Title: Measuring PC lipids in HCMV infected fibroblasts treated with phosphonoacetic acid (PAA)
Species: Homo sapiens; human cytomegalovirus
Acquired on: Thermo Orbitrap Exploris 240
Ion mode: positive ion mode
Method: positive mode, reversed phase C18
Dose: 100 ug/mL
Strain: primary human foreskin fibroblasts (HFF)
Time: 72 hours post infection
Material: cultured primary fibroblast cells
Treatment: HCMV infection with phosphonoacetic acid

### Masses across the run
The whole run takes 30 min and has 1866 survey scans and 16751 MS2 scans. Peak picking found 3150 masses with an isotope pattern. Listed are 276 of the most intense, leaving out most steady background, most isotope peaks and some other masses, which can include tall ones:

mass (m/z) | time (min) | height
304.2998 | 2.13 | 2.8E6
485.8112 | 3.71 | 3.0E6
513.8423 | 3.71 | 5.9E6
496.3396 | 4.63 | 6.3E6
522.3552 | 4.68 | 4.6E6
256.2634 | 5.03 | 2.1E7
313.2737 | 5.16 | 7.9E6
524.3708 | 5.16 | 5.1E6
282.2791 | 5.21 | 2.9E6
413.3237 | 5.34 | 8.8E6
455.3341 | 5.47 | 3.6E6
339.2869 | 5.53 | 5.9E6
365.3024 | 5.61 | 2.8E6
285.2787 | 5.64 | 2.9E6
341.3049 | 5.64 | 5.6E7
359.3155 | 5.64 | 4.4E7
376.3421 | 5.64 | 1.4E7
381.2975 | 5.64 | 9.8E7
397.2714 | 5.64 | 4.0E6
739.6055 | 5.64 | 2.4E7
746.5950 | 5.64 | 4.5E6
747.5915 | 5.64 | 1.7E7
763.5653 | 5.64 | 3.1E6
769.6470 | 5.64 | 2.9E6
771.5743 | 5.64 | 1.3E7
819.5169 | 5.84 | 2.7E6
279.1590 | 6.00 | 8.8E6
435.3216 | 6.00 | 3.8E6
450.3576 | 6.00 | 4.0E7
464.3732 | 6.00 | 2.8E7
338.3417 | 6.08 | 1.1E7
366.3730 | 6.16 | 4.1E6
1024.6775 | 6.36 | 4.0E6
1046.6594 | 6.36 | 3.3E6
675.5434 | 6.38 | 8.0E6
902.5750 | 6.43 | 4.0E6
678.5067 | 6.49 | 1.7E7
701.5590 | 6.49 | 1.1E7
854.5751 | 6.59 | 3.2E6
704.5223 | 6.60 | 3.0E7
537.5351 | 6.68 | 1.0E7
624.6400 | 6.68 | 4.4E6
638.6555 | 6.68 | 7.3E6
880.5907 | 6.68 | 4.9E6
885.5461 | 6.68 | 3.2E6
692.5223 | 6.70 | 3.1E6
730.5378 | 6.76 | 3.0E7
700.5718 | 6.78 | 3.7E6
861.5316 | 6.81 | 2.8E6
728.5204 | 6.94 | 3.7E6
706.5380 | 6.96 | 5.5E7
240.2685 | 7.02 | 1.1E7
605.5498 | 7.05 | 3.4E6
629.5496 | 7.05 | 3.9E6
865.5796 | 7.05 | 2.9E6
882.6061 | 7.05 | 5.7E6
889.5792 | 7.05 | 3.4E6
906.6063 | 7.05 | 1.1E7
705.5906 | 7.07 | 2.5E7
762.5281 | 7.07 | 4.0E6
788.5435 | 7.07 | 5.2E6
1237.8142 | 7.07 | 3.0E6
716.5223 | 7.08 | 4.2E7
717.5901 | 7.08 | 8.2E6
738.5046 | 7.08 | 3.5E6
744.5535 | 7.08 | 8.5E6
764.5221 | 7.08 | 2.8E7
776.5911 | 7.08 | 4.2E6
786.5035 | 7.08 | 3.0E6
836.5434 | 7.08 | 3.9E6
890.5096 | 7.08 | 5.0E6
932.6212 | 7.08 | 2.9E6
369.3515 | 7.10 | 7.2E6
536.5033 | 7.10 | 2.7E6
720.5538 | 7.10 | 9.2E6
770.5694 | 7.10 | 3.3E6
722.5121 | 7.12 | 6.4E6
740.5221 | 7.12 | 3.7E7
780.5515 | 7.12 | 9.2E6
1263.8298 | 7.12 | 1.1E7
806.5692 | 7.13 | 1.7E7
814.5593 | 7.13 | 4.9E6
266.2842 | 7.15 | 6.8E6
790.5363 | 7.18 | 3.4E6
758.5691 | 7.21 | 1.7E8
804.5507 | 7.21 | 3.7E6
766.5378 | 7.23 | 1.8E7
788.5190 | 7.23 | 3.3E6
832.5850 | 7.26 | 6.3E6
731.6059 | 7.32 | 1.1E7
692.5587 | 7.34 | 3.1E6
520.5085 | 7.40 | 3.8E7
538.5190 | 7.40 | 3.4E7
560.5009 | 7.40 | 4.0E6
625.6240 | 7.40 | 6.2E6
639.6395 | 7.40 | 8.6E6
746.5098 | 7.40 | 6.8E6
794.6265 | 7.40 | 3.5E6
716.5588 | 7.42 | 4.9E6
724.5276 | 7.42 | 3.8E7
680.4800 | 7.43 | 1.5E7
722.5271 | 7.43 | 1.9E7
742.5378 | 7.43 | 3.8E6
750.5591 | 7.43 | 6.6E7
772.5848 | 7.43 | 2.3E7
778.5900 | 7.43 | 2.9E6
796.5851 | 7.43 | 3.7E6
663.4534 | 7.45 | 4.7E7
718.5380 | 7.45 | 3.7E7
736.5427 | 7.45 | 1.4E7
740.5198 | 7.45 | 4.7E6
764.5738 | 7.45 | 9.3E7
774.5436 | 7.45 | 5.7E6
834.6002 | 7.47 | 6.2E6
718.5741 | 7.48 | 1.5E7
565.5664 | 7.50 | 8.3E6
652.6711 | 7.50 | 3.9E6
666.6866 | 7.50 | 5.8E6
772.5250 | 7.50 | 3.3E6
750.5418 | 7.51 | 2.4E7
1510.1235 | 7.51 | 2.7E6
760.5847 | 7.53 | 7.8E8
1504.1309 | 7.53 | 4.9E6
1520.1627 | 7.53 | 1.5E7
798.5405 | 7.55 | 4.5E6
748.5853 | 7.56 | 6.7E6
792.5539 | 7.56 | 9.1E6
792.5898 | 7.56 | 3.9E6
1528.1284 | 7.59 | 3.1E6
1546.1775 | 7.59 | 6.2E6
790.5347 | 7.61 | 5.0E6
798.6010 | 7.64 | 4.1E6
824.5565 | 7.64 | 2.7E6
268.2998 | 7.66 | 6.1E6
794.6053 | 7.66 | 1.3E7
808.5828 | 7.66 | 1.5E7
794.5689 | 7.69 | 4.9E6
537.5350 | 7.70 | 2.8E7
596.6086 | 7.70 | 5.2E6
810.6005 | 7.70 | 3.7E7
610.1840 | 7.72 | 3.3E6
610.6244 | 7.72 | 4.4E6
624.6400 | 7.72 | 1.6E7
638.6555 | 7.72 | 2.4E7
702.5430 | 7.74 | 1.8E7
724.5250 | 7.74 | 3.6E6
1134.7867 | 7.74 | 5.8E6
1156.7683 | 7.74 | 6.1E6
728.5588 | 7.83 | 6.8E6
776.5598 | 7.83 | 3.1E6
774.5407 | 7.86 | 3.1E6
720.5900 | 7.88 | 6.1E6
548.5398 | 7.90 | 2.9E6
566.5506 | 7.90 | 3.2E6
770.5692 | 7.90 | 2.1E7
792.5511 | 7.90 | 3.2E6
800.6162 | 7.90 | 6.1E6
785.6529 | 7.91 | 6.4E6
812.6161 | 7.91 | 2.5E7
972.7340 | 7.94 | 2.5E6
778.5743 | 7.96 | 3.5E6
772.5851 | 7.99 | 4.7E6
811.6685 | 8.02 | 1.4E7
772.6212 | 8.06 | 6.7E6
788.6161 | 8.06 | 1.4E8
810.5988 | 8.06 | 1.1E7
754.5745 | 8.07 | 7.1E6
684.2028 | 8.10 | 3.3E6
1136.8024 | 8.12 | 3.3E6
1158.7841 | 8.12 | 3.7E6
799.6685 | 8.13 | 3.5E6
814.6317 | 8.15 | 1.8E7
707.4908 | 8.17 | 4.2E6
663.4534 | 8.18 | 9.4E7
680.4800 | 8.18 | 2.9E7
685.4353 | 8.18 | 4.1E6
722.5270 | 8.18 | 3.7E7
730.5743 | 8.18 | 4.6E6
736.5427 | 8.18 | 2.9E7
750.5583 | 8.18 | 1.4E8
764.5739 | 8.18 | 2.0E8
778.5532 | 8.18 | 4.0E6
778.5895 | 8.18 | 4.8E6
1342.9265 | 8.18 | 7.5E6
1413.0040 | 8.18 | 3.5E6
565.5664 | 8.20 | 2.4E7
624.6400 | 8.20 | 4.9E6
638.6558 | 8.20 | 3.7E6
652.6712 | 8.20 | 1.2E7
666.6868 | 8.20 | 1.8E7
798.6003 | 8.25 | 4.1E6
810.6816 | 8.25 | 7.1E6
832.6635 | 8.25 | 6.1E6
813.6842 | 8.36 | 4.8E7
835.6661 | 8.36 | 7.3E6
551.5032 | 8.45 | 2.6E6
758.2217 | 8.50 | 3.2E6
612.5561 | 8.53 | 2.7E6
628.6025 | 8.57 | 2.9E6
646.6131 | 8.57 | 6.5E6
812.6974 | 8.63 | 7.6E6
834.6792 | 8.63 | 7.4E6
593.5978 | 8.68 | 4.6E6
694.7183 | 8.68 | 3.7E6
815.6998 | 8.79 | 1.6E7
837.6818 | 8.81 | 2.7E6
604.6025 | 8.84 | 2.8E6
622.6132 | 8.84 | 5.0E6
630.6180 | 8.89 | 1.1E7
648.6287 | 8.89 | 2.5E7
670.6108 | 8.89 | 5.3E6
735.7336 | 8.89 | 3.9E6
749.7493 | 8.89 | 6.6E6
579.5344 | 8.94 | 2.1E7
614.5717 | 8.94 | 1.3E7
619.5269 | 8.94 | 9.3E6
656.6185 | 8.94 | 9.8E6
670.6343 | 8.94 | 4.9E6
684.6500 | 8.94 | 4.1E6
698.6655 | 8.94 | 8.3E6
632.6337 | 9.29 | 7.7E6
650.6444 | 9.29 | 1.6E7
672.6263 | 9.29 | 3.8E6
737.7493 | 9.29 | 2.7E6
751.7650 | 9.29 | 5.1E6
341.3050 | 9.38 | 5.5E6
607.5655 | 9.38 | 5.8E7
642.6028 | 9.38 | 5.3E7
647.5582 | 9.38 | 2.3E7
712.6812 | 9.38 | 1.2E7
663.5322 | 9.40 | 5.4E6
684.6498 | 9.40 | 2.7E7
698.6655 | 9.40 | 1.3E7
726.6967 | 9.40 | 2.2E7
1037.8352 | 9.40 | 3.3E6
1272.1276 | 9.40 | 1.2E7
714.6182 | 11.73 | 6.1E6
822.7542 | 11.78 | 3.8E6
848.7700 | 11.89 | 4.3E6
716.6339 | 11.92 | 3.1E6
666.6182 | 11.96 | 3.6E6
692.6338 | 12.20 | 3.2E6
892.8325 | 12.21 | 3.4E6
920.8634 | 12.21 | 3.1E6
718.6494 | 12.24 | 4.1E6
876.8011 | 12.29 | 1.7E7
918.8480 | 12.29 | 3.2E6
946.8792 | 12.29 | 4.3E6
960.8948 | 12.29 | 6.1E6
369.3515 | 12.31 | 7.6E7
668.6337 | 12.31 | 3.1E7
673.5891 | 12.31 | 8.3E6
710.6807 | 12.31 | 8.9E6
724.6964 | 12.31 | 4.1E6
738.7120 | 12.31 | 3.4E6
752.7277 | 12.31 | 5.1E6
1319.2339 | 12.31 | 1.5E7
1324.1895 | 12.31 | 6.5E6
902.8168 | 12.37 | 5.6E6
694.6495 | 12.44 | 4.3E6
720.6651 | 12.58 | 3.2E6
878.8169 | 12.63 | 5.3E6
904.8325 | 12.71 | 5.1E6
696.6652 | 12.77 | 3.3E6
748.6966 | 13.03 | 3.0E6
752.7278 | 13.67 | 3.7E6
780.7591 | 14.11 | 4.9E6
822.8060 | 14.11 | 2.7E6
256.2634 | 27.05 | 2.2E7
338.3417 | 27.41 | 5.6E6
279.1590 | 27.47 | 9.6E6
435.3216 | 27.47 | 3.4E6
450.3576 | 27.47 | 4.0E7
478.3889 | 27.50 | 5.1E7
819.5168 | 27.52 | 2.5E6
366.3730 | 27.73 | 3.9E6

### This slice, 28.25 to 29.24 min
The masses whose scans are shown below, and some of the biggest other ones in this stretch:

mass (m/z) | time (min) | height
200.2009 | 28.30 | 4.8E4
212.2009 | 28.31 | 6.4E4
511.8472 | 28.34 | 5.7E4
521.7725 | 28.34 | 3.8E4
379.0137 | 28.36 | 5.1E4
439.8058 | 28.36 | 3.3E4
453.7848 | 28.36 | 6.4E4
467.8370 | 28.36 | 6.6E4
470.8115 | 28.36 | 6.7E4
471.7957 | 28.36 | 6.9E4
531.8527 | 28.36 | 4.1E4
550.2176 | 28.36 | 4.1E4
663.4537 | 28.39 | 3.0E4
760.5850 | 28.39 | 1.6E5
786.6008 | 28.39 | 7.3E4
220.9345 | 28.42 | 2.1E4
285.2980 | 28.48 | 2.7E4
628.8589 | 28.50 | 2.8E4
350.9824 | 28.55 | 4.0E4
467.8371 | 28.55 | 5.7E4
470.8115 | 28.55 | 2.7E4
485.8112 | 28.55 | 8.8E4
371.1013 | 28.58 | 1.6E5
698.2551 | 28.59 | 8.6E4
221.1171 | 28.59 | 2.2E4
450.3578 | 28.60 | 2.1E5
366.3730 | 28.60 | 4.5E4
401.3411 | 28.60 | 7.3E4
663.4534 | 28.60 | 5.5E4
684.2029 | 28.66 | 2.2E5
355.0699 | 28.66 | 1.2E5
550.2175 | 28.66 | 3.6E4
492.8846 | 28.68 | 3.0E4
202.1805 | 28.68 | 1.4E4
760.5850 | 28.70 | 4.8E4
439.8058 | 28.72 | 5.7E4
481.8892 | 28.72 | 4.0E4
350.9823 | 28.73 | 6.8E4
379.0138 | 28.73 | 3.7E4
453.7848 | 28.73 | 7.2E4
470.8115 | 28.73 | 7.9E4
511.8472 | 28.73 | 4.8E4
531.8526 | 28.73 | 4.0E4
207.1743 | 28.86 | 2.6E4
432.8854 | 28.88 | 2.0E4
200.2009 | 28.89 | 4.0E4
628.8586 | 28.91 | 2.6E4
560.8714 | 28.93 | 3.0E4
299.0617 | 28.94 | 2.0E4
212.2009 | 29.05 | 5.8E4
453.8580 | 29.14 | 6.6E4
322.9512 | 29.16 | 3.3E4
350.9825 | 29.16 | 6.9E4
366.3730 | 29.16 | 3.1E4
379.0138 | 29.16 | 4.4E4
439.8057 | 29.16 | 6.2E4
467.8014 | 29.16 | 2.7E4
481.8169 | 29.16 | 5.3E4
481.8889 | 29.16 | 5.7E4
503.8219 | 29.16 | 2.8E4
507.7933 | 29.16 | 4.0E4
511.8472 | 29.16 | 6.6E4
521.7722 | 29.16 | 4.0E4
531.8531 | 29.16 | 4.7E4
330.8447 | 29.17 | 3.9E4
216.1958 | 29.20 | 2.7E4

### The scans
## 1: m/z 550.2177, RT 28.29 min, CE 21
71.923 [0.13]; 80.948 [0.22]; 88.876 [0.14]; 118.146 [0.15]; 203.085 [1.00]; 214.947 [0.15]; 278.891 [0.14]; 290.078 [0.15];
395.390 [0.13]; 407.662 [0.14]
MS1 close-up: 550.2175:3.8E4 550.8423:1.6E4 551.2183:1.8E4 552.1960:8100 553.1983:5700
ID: Candidate ion formulas, none certain: C20H42NO12P2+, score 0.19.

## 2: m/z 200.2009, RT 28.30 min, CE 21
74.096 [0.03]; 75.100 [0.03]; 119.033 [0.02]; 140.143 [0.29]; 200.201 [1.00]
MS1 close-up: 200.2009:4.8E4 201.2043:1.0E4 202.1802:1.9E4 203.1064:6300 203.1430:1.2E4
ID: C12H26NO+; most likely C12H25NO as [M+H]+. No structure assigned. Confidence 0.81.
Peak assignments:
- 74.096 C4H12N+ (loss of C8H14O)
- 140.143 C9H18N+ (loss of C3H8O)
- 200.201 C12H26NO+ (precursor)

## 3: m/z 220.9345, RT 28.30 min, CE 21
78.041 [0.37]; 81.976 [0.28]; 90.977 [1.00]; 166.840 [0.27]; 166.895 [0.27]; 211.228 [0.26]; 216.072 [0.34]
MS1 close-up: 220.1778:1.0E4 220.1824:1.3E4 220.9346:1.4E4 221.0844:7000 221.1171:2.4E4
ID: Reads as inorganic or metal-containing ion. Confidence 0.65. The spectrum may be mixed.

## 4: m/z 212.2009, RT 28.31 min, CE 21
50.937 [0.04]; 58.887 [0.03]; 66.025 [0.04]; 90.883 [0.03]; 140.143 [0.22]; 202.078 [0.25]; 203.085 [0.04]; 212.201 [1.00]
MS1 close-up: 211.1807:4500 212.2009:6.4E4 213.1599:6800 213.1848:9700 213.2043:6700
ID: Tentative composition C13H26NO+.

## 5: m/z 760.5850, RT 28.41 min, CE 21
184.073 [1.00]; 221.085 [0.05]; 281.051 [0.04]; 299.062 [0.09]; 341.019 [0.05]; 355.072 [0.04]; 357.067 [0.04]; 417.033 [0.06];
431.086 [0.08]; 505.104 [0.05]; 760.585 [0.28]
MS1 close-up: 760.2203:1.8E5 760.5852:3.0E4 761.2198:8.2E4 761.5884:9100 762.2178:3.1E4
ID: C42H83NO8P+; most likely C42H82NO8P as [M+H]+. No structure assigned. Confidence 0.94. Likely class: Glycerophospholipids.
Peak assignments:
- 184.073 C5H15NO4P+
- 760.585 C42H83NO8P+ (precursor)

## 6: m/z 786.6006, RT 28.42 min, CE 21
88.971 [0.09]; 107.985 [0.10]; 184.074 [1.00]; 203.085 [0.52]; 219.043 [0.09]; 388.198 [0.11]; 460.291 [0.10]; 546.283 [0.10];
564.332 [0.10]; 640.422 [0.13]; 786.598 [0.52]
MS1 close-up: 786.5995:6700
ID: PC 36:2, C44H84NO8P, [M+H]+; phosphatidylcholine by its class-specific fragments.
Peak assignments:
- 107.985 CH3NO3P+
- 184.074 C5H15NO4P+
- 203.085 C16H11+
- 786.598 C44H85NO8P+ (precursor)

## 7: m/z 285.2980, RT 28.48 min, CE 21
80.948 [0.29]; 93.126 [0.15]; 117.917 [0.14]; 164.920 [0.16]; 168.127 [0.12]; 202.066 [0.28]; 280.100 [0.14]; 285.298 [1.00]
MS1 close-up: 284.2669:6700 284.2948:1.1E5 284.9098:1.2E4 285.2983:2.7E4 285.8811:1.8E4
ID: Tentative composition C18H38NO+. What was isolated is the M+1 isotope of that ion. The spectrum may be mixed.

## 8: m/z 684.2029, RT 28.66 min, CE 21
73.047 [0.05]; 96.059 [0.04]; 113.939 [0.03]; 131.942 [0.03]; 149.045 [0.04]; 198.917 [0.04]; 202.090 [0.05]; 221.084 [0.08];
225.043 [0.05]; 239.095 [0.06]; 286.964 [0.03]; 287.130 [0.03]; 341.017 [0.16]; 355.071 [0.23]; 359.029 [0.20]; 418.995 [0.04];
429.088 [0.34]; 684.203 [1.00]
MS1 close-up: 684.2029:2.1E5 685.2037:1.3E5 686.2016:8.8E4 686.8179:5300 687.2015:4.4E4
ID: Reads as siloxane background ion. Confidence 0.95.

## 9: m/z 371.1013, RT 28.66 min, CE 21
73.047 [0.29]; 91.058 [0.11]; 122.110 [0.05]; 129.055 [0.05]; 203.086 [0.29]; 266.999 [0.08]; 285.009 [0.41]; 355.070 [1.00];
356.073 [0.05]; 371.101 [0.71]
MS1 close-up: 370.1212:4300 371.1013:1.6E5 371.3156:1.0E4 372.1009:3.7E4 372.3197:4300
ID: Reads as siloxane background ion. Confidence 0.95.

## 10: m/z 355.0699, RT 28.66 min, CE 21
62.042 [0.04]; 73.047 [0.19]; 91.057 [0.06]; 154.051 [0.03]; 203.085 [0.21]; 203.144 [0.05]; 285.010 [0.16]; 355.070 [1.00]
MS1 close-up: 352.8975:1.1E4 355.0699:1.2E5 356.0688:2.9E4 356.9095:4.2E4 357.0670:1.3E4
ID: Reads as siloxane background ion. Confidence 0.95.

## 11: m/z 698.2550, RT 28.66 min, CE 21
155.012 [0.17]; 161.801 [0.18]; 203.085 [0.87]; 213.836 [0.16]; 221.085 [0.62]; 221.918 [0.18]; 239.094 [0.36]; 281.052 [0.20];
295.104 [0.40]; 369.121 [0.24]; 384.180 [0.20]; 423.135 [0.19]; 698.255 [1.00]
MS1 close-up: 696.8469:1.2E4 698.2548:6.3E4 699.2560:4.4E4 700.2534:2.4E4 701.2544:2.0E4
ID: Reads as siloxane background ion. A better scan would help confirm this. Confidence 0.93.

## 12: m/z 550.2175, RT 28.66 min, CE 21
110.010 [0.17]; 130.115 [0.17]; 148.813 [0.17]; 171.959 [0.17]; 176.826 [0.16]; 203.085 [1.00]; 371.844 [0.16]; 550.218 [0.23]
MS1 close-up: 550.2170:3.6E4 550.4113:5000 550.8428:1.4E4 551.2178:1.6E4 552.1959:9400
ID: Unassigned.

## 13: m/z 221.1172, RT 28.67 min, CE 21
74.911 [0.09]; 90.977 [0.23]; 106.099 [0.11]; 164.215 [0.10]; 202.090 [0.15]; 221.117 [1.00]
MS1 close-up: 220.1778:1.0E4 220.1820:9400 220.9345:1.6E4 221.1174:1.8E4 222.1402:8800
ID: Tentative composition C13H17O3+. Possibly formed in the source. The spectrum may be mixed.

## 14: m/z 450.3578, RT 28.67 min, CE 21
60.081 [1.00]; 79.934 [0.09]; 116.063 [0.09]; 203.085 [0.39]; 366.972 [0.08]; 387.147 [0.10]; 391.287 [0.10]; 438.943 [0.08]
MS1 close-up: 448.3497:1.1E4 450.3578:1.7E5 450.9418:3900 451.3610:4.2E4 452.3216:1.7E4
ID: Tentative composition C27H48NO4+. A better scan would help confirm this. Confidence 0.82.
Peak assignments:
- 60.081 C3H10N+

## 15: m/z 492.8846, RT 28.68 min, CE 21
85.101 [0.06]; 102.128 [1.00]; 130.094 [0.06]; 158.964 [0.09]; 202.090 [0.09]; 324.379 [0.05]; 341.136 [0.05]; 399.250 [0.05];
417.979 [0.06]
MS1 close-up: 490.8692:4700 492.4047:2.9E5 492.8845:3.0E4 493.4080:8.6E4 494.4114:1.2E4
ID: No confident match or formula. The spectrum may be mixed.

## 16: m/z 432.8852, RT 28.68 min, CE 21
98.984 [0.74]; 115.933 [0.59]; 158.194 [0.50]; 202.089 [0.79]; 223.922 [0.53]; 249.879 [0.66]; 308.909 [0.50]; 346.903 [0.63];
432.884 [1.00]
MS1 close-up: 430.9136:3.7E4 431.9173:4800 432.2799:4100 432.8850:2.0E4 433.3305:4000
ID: Reads as inorganic or metal-containing ion. Confidence 0.65.

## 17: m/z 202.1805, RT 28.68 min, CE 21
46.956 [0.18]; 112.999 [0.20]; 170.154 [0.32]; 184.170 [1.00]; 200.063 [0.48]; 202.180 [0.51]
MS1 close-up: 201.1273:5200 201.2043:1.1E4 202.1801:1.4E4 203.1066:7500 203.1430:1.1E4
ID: The ion is C11H24NO2+. Confidence 0.92.
Peak assignments:
- 170.154 C10H20NO+ (loss of CH4O)
- 184.170 C11H22NO+ (loss of H2O)
- 202.180 C11H24NO2+ (precursor)
Chance of each structure for C11H23NO2 [M+H]+:
- 30% 11-aminoundecanoicacid, NCCCCCCCCCCC(=O)O
- 70% something else

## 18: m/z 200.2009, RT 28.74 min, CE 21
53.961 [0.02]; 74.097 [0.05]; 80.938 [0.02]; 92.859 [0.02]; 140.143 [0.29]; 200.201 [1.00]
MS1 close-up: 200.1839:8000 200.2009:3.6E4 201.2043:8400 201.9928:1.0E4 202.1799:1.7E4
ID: The ion is C12H26NO+. Confidence 0.98.
Peak assignments:
- 74.097 C4H12N+ (loss of C8H14O)
- 140.143 C9H18N+ (loss of C3H8O)
- 200.201 C12H26NO+ (precursor)

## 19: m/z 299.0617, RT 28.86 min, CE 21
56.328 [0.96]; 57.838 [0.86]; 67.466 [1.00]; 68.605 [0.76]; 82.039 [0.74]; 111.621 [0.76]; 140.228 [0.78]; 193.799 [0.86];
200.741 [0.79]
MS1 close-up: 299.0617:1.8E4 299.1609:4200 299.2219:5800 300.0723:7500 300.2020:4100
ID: Tentative composition C20H12OP+. Possibly formed in the source. Some main peaks are unassigned, so the spectrum may be mixed.

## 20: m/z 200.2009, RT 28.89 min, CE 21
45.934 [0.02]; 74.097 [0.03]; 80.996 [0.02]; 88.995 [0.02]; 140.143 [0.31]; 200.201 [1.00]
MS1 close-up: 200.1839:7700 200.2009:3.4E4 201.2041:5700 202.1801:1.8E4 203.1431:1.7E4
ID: The ion is C12H26NO+. Confidence 0.98.
Peak assignments:
- 74.097 C4H12N+ (loss of C8H14O)
- 140.143 C9H18N+ (loss of C3H8O)
- 200.201 C12H26NO+ (precursor)

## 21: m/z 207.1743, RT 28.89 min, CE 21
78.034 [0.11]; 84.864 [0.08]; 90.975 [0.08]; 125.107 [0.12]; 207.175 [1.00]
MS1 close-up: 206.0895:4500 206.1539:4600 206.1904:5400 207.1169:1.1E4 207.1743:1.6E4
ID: Tentative composition C14H23O+.

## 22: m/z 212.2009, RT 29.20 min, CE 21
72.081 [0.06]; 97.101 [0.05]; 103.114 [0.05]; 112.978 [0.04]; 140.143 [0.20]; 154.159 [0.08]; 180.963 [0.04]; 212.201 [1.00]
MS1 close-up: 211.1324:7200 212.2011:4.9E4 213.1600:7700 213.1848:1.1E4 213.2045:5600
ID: The ion is C13H26NO+. Confidence 1.00.
Peak assignments:
- 72.081 C4H10N+ (loss of C9H16O)
- 97.101 C7H13+ (loss of C6H13NO)
- 140.143 C9H18N+ (loss of C4H8O)
- 154.159 C10H20N+ (loss of C3H6O)
- 212.201 C13H26NO+ (precursor)

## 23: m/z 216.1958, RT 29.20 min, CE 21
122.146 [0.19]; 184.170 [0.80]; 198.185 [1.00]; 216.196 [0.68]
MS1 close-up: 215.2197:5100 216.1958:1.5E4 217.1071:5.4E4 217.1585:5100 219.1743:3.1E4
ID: C12H26NO2+; most likely C12H25NO2 as [M+H]+. No structure assigned. Confidence 0.93.
Peak assignments:
- 184.170 C11H22NO+ (loss of CH4O)
- 198.185 C12H24NO+ (loss of H2O)
- 216.196 C12H26NO2+ (precursor)

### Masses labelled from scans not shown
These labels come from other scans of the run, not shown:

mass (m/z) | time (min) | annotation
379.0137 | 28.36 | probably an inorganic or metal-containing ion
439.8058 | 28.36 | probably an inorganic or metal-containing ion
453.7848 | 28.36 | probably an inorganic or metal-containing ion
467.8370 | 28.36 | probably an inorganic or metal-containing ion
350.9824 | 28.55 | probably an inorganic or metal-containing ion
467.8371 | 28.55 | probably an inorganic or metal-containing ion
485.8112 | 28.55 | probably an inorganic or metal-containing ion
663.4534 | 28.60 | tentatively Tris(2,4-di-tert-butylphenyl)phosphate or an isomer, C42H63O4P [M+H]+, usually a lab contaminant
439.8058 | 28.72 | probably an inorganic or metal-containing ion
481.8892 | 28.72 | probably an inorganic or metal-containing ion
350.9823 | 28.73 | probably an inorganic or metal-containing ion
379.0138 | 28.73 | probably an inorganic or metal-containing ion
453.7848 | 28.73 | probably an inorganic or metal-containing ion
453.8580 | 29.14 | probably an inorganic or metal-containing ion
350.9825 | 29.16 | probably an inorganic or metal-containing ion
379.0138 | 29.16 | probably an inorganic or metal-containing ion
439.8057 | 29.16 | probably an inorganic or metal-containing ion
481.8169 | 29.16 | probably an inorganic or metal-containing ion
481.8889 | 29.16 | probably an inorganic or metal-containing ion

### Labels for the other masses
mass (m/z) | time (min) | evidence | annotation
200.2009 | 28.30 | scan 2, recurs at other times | probably C12H25NO [M+H]+ (perhaps background, or a peak's tail)
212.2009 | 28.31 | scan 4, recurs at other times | tentatively C13H26NO+ (perhaps background, or a peak's tail)
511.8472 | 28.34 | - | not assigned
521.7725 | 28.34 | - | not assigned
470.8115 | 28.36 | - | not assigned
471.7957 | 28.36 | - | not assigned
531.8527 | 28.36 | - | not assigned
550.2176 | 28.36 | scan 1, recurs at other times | not assigned (perhaps background, or a peak's tail)
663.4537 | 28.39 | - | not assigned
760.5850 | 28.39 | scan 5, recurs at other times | probably C42H82NO8P [M+H]+ (perhaps background, or a peak's tail)
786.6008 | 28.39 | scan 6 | PC 36:2, C44H84NO8P [M+H]+
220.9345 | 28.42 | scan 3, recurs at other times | probably an inorganic or metal-containing ion (perhaps background, or a peak's tail)
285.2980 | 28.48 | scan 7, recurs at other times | perhaps an isotope peak of C18H38NO+ (perhaps background, or a peak's tail)
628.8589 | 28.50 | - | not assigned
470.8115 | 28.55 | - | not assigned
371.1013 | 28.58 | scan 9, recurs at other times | probably a siloxane background ion (perhaps background, or a peak's tail)
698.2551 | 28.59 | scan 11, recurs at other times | probably a siloxane background ion (perhaps background, or a peak's tail)
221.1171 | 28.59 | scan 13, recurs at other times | tentatively C13H17O3+ (the spectrum may be mixed) (perhaps background, or a peak's tail)
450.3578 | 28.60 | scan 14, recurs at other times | tentatively C27H48NO4+ (perhaps background, or a peak's tail)
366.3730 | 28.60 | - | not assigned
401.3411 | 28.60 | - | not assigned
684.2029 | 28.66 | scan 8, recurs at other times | probably a siloxane background ion (perhaps background, or a peak's tail)
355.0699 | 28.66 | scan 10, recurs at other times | probably a siloxane background ion (perhaps background, or a peak's tail)
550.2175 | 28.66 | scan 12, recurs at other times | not assigned (perhaps background, or a peak's tail)
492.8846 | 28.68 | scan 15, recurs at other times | not assigned (perhaps background, or a peak's tail)
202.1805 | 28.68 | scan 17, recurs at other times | C11H24NO2+ (perhaps background, or a peak's tail)
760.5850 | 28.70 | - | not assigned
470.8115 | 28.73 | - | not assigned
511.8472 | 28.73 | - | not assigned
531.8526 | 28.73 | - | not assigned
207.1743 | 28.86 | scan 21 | tentatively C14H23O+
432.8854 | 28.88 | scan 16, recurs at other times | probably an inorganic or metal-containing ion (perhaps background, or a peak's tail)
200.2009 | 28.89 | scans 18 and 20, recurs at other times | C12H26NO+ (perhaps background, or a peak's tail)
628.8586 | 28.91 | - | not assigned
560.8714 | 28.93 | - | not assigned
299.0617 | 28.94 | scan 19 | tentatively C20H12OP+ (the spectrum may be mixed)
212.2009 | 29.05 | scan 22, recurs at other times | C13H26NO+ (perhaps background, or a peak's tail)
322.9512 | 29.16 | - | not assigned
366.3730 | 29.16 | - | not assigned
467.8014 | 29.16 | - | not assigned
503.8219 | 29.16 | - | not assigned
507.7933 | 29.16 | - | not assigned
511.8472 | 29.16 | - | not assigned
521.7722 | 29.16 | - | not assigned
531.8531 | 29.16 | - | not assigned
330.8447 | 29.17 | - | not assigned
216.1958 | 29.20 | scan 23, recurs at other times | probably C12H25NO2 [M+H]+ (perhaps background, or a peak's tail)